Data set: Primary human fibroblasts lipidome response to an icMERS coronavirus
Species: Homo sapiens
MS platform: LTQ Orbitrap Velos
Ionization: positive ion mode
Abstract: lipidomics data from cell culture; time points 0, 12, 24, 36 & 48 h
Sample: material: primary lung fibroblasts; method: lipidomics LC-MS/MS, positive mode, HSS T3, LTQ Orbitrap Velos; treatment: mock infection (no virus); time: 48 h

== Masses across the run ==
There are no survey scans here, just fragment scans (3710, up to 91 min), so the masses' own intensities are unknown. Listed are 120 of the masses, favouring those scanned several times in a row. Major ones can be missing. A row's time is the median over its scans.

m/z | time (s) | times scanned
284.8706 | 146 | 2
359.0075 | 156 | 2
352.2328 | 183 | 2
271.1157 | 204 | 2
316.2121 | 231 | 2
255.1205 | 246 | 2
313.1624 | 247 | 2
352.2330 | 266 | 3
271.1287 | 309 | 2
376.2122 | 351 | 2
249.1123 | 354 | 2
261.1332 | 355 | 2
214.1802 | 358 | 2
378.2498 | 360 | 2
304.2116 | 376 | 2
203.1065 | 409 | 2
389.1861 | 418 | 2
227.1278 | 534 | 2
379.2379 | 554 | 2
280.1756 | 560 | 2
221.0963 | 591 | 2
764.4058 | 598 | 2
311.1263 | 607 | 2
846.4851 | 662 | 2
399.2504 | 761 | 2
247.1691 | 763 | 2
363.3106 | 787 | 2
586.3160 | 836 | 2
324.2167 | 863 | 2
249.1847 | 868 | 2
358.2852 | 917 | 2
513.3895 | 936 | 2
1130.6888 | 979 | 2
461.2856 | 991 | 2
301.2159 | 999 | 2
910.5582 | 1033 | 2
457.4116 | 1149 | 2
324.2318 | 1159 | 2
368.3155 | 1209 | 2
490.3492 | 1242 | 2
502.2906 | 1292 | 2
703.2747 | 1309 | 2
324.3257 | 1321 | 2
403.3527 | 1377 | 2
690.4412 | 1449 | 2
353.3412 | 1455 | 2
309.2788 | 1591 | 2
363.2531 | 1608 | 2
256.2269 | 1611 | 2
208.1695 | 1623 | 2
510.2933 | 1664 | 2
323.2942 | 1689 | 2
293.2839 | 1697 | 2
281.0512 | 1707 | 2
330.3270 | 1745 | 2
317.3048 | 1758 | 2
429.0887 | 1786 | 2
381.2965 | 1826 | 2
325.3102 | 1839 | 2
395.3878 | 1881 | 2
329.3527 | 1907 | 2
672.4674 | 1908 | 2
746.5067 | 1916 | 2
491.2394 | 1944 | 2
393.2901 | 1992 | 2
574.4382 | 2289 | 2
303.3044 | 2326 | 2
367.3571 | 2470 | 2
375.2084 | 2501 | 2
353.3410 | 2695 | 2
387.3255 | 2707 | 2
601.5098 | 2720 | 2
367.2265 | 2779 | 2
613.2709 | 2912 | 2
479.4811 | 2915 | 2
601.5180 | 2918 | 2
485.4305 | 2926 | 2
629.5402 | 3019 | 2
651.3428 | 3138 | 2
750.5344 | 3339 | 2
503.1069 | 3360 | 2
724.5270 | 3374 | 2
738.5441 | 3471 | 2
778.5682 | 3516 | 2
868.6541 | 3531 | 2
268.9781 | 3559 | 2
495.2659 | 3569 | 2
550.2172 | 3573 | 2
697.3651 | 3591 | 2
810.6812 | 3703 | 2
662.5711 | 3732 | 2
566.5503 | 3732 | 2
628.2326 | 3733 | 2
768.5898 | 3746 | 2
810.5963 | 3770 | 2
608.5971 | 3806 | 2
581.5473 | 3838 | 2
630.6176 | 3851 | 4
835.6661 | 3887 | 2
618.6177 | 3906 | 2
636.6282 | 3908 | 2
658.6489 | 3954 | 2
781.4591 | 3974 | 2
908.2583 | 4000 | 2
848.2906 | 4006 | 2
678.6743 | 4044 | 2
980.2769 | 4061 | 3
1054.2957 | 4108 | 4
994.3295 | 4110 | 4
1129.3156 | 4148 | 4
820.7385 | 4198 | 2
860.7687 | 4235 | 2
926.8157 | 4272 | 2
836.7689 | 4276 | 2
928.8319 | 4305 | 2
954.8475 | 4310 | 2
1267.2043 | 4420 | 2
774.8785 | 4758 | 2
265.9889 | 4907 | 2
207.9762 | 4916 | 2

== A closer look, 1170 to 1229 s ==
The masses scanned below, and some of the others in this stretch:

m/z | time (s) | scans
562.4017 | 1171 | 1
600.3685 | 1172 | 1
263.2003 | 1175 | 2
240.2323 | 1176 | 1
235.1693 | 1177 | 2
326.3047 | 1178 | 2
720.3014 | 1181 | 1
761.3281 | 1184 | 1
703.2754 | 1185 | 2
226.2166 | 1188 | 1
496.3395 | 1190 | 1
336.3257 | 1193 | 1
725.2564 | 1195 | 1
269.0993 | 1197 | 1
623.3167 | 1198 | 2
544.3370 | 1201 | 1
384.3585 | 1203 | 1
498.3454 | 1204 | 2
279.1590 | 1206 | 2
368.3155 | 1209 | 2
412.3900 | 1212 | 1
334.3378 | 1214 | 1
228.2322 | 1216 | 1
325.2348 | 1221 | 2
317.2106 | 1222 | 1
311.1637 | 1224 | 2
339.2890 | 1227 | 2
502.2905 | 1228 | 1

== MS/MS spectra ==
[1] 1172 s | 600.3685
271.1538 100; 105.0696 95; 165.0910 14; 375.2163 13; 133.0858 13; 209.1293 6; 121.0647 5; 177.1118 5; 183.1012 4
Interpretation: Ranked ion formulas (unconfirmed): C38H50NO5+, score 0.65. Assuming C38H50NO5+: assigned ions: 375.2163 C22H31O5+, 271.1538 C14H23O5+, 183.1012 C10H15O3+, 165.0910 C10H13O2+, 121.0647 C8H9O+, 105.0696 C8H9+. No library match.

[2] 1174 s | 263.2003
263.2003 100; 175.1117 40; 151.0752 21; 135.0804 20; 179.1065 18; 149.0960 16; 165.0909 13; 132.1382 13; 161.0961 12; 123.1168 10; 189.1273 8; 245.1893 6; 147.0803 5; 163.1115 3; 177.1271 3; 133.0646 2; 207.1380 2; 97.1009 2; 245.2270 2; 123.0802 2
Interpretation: Composition C17H27O2+; not identified further.
Peaks:
- 97.1009: C7H13+ (loss of C10H14O2)
- 123.0802: C8H11O+ (loss of C9H16O)
- 123.1168: C9H15+ (loss of C8H12O2)
- 133.0646: C9H9O+ (loss of C8H18O)
- 135.0804: C9H11O+ (loss of C8H16O)
- 147.0803: C10H11O+ (loss of C7H16O)
- 149.0960: C10H13O+ (loss of C7H14O)
- 151.0752: C9H11O2+ (loss of C8H16)
- 161.0961: C11H13O+ (loss of C6H14O)
- 163.1115: C11H15O+ (loss of C6H12O)
- 165.0909: C10H13O2+ (loss of C7H14)
- 175.1117: C12H15O+ (loss of C5H12O)
- 177.1271: C12H17O+ (loss of C5H10O)
- 179.1065: C11H15O2+ (loss of C6H12)
- 189.1273: C13H17O+ (loss of C4H10O)
- 207.1380: C13H19O2+ (loss of C4H8)
- 245.1893: C17H25O+ (loss of H2O)
- 263.2003: precursor

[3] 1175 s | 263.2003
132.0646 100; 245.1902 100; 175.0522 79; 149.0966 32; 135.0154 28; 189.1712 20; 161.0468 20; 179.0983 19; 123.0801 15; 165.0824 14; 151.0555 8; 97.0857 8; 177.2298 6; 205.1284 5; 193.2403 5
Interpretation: Ion formula probably C17H27O2+. Much of the strong signal is not assigned to this ion.

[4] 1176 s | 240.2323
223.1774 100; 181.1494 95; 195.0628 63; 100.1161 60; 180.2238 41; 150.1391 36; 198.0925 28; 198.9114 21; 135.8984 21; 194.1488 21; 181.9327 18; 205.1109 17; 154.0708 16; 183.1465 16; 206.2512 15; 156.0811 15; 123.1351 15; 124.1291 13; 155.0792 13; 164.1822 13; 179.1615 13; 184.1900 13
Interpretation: Ion formula probably C15H30NO+. A better scan would help confirm this. Much of the strong signal is not assigned to this ion.

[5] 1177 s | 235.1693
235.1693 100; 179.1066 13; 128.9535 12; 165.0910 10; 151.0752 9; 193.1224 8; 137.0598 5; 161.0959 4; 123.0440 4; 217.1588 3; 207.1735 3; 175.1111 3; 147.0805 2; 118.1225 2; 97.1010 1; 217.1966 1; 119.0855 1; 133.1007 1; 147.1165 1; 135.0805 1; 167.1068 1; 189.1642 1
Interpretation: Likely formula C15H22O2 ([M+H]+, ion C15H23O2+).
Peaks:
- 97.1010: C7H13+ (loss of C8H10O2)
- 119.0855: C9H11+ (loss of C6H12O2)
- 123.0440: C7H7O2+ (loss of C8H16)
- 133.1007: C10H13+ (loss of C5H10O2)
- 135.0805: C9H11O+ (loss of C6H12O)
- 137.0598: C8H9O2+ (loss of C7H14)
- 147.0805: C10H11O+ (loss of C5H12O)
- 147.1165: C11H15+ (loss of C4H8O2)
- 151.0752: C9H11O2+ (loss of C6H12)
- 161.0959: C11H13O+ (loss of C4H10O)
- 165.0910: C10H13O2+ (loss of C5H10)
- 167.1068: C10H15O2+ (loss of C5H8)
- 175.1111: C12H15O+ (loss of C3H8O)
- 179.1066: C11H15O2+ (loss of C4H8)
- 189.1642: C14H21+ (loss of CH2O2)
- 193.1224: C12H17O2+ (loss of C3H6)
- 207.1735: C14H23O+ (loss of CO)
- 217.1588: C15H21O+ (loss of H2O)
- 235.1693: precursor

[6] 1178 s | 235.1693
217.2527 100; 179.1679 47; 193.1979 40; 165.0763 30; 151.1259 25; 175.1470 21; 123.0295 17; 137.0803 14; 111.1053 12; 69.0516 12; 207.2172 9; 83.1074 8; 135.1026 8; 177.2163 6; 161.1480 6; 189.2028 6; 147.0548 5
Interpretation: Composition C15H23O2+; not identified further. A better scan would help confirm this. Much of the strong signal is not assigned to this ion.

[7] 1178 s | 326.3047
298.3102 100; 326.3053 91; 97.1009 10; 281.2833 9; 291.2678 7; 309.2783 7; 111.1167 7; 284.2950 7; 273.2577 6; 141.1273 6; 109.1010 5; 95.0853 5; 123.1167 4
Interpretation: Composition C20H40NO2+; not identified further.
Peaks:
- 95.0853: C7H11+
- 97.1009: C7H13+
- 109.1010: C8H13+
- 111.1167: C8H15+
- 123.1167: C9H15+
- 141.1273: C9H17O+ (loss of C11H23NO)
- 273.2577: C20H33+ (loss of 2 H2O + NH3)
- 281.2833: C19H37O+ (loss of CH3NO)
- 284.2950: C18H38NO+ (loss of C2H2O)
- 291.2678: C20H35O+ (loss of H2O + NH3)
- 298.3102: C19H40NO+ (loss of CO)
- 309.2783: C20H37O2+ (loss of NH3)
- 326.3053: precursor

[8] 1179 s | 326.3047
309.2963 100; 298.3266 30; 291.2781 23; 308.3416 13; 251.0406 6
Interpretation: Ion formula probably C20H40NO2+. Much of the strong signal is not assigned to this ion.

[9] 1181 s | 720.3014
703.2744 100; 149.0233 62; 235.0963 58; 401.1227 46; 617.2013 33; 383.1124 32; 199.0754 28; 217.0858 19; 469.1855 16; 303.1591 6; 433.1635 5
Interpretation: Ion formula probably C39H46NO12+.
Peaks:
- 149.0233: C8H5O3+
- 199.0754: C13H11O2+
- 217.0858: C13H13O3+
- 235.0963: C13H15O4+
- 303.1591: C18H23O4+
- 383.1124: C21H19O7+
- 401.1227: C21H21O8+
- 433.1635: C26H25O6+
- 469.1855: C26H29O8+
- 617.2013: C34H33O11+ (loss of C5H13NO)
- 703.2744: C39H43O12+ (loss of NH3)

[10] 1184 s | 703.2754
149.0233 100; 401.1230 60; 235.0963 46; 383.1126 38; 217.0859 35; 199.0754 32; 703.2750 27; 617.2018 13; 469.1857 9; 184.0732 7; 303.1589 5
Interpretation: Ranked ion formulas (unconfirmed): C39H43O12+, score 0.55. Top candidate: [M+H]+ of C39H42O12. Assuming C39H43O12+: assigned ions: 617.2018 C34H33O11+, 469.1857 C26H29O8+, 401.1230 C21H21O8+, 383.1126 C21H19O7+, 303.1589 C18H23O4+, 235.0963 C13H15O4+, 217.0859 C13H13O3+, 199.0754 C13H11O2+, 149.0233 C8H5O3+. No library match.

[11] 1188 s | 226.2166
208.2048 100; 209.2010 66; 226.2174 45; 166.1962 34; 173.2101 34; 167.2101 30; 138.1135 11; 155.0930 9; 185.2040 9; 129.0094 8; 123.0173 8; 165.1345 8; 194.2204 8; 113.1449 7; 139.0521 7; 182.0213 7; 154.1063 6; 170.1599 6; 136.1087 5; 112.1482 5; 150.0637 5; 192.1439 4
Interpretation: Ion formula probably C14H28NO+. Much of the strong signal is not assigned to this ion.

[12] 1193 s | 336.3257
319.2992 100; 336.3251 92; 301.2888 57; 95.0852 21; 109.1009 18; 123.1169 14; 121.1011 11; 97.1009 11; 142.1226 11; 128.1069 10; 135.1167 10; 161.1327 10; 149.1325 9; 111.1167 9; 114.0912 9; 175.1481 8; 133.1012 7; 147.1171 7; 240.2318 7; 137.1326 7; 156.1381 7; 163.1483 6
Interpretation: Composition C22H42NO+; not identified further.
Peaks:
- 95.0852: C7H11+
- 97.1009: C7H13+
- 109.1009: C8H13+
- 111.1167: C8H15+
- 114.0912: C6H12NO+
- 121.1011: C9H13+
- 123.1169: C9H15+
- 128.1069: C7H14NO+
- 133.1012: C10H13+
- 135.1167: C10H15+
- 137.1326: C10H17+ (loss of C12H25NO)
- 142.1226: C8H16NO+ (loss of C14H26)
- 147.1171: C11H15+
- 149.1325: C11H17+ (loss of C11H25NO)
- 156.1381: C9H18NO+ (loss of C13H24)
- 161.1327: C12H17+
- 163.1483: C12H19+ (loss of C10H23NO)
- 175.1481: C13H19+
- 240.2318: C15H30NO+ (loss of C7H12)
- 301.2888: C22H37+ (loss of H2O + NH3)
- 319.2992: C22H39O+ (loss of NH3)
- 336.3251: precursor

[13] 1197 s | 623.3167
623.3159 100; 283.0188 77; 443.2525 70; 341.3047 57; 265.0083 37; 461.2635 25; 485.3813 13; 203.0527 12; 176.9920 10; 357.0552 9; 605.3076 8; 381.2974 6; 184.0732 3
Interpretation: [M+Na]+ of LPI 18:0, C27H53O12P.
Peaks:
- 176.9920: C3H7NaO5P+
- 203.0527: C6H12NaO6+
- 265.0083: C6H11NaO8P+
- 283.0188: C6H13NaO9P+
- 341.3047: C21H41O3+
- 357.0552: C9H19NaO11P+
- 381.2974: C21H42NaO4+
- 443.2525: C21H41NaO6P+ (loss of C6H12O6)
- 461.2635: C21H43NaO7P+ (loss of C6H10O5)
- 605.3076: C27H51NaO11P+ (loss of H2O)
- 623.3159: precursor

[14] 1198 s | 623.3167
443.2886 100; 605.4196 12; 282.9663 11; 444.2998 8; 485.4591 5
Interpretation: A weak lead: LPI 18:0, C27H53O12P, [M+Na]+. A better scan would help confirm this.
Peaks:
- 443.2886: C22H45NaO5P+ (loss of C5H8O7)

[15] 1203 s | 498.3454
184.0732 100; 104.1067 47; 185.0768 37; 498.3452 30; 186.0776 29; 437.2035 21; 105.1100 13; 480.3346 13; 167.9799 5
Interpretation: Ion formula probably C24H51NO7P+. The selected precursor is its M+2 isotope peak.

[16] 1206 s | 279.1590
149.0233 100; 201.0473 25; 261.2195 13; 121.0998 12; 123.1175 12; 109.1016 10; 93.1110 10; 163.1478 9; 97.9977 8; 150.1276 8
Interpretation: Likely formula C16H22O4 ([M+H]+, ion C16H23O4+). Likely class: Benzene and substituted derivatives.
Peaks:
- 109.1016: C8H13+ (loss of C8H10O4)
- 123.1175: C9H15+ (loss of C7H8O4)
- 149.0233: C8H5O3+ (loss of C8H18O)
- 163.1478: C12H19+ (loss of C4H4O4)
Candidates for C16H22O4 [M+H]+, with the chance of each:
- Dibutyl phthalate, CCCCOC(=O)c1ccccc1C(=O)OCCCC, p=30%
- Octyl hydrogen phthalate, CCCCCCCCOC(=O)c1ccccc1C(=O)O, p=3%
- Diisobutyl phthalate, CC(C)COC(=O)c1ccccc1C(=O)OCC(C)C, p=3%
- something else, p=64%

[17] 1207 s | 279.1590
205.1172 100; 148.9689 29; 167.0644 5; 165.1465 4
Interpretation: Ion formula probably C16H23O4+. Much of the strong signal is not assigned to this ion.

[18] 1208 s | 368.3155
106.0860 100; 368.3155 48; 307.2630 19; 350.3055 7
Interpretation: A weak lead: FA 18:2 amide of diethanolamine, C22H41NO3, [M+H]+.
Peaks:
- 106.0860: C4H12NO2+
- 307.2630: C20H35O2+ (loss of C2H7NO)
- 350.3055: C22H40NO2+ (loss of H2O)
- 368.3155: precursor

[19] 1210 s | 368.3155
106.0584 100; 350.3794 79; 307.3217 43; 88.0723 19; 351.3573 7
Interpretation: Composition C22H42NO3+; not identified further. A better scan would help confirm this. Much of the strong signal is not assigned to this ion.

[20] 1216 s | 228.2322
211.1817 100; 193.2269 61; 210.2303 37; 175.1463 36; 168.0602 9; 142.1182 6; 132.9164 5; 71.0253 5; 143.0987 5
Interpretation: Composition C14H30NO+; not identified further. A better scan would help confirm this. Much of the strong signal is not assigned to this ion.

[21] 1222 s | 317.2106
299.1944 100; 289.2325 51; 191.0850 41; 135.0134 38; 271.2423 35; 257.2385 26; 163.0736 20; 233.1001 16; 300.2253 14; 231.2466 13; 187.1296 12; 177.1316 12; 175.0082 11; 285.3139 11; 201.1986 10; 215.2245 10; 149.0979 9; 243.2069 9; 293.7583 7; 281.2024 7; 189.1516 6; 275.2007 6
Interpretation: Ion formula probably C20H29O3+. Much of the strong signal is not assigned to this ion.

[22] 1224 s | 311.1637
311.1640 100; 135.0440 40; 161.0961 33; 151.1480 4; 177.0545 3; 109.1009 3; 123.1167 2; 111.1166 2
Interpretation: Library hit: Avobenzone; C20H22O3; [M+H]+; COc1ccc(C(=O)CC(=O)c2ccc(C(C)(C)C)cc2)cc1. Class: Linear 1,3-diarylpropanoids.
Peaks:
- 109.1009: C8H13+
- 111.1166: C8H15+
- 123.1167: C9H15+ (loss of C11H8O3)
- 135.0440: C8H7O2+ methylenedioxybenzyl or methoxybenzoyl
- 161.0961: C11H13O+ (piece *C(=O)c1ccc(C(C)(C)C)cc1)
- 177.0545: C10H9O3+ (piece *C(=O)CC(=O)c1ccc(OC)cc1)
- 311.1640: precursor

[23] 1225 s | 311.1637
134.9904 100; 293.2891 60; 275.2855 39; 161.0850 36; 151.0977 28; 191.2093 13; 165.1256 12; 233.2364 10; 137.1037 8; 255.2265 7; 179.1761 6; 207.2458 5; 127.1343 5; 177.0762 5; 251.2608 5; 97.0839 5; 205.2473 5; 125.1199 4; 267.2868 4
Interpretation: Composition C20H23O3+; not identified further. A better scan would help confirm this. Much of the strong signal is not assigned to this ion.

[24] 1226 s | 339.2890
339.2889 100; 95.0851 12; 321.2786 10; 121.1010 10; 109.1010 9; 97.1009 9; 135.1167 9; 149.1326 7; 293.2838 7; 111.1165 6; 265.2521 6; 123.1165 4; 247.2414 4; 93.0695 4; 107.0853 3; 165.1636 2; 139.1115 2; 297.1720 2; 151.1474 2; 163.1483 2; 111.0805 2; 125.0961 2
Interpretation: Composition C21H39O3+; not identified further.
Peaks:
- 93.0695: C7H9+
- 95.0851: C7H11+
- 97.1009: C7H13+
- 107.0853: C8H11+
- 109.1010: C8H13+
- 111.0805: C7H11O+
- 111.1165: C8H15+
- 121.1010: C9H13+
- 123.1165: C9H15+
- 125.0961: C8H13O+
- 135.1167: C10H15+
- 139.1115: C9H15O+
- 149.1326: C11H17+ (loss of C10H22O3)
- 151.1474: C11H19+ (loss of C10H20O3)
- 163.1483: C12H19+ (loss of C9H20O3)
- 165.1636: C12H21+ (loss of C9H18O3)
- 247.2414: C18H31+ (loss of C3H8O3)
- 265.2521: C18H33O+ (loss of C3H6O2)
- 293.2838: C20H37O+ (loss of CH2O2)
- 321.2786: C21H37O2+ (loss of H2O)
- 339.2889: precursor

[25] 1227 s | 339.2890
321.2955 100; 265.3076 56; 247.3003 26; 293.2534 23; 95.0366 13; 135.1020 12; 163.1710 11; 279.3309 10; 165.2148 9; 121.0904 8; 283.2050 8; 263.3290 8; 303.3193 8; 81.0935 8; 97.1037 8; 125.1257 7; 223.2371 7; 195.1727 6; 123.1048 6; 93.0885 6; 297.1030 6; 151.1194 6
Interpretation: Composition C21H39O3+; not identified further. A better scan would help confirm this. Much of the strong signal is not assigned to this ion.

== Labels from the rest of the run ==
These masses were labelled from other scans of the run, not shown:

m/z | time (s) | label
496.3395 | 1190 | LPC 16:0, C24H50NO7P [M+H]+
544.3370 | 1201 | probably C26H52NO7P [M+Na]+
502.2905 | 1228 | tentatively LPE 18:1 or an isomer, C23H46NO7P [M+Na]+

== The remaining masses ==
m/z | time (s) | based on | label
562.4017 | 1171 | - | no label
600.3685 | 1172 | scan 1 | no label
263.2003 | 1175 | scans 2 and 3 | C17H27O2+
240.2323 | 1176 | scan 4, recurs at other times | tentatively C15H30NO+ (the spectrum may be mixed) (perhaps background, or a peak's tail)
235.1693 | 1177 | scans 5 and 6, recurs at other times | probably C15H22O2 [M+H]+ (perhaps background, or a peak's tail)
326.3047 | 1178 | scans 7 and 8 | C20H40NO2+
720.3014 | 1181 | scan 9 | tentatively C39H46NO12+
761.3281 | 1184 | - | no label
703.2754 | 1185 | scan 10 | no label
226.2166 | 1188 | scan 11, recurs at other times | tentatively C14H28NO+ (the spectrum may be mixed) (perhaps background, or a peak's tail)
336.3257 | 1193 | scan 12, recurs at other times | C22H42NO+ (perhaps background, or a peak's tail)
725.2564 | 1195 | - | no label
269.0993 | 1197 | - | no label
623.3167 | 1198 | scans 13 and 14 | LPI 18:0, C27H53O12P [M+Na]+
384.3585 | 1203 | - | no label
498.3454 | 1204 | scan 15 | perhaps an isotope peak of C24H51NO7P+
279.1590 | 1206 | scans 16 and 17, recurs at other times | probably C16H22O4 [M+H]+ (perhaps background, or a peak's tail)
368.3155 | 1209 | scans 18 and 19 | tentatively FA 18:2 amide of diethanolamine, C22H41NO3 [M+H]+, usually a lab contaminant
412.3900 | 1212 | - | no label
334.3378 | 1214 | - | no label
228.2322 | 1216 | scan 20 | probably C14H30NO+ (the spectrum may be mixed)
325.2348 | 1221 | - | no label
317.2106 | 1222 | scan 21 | tentatively C20H29O3+ (the spectrum may be mixed)
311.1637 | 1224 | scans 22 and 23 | putatively Avobenzone, C20H22O3 [M+H]+
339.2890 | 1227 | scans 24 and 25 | C21H39O3+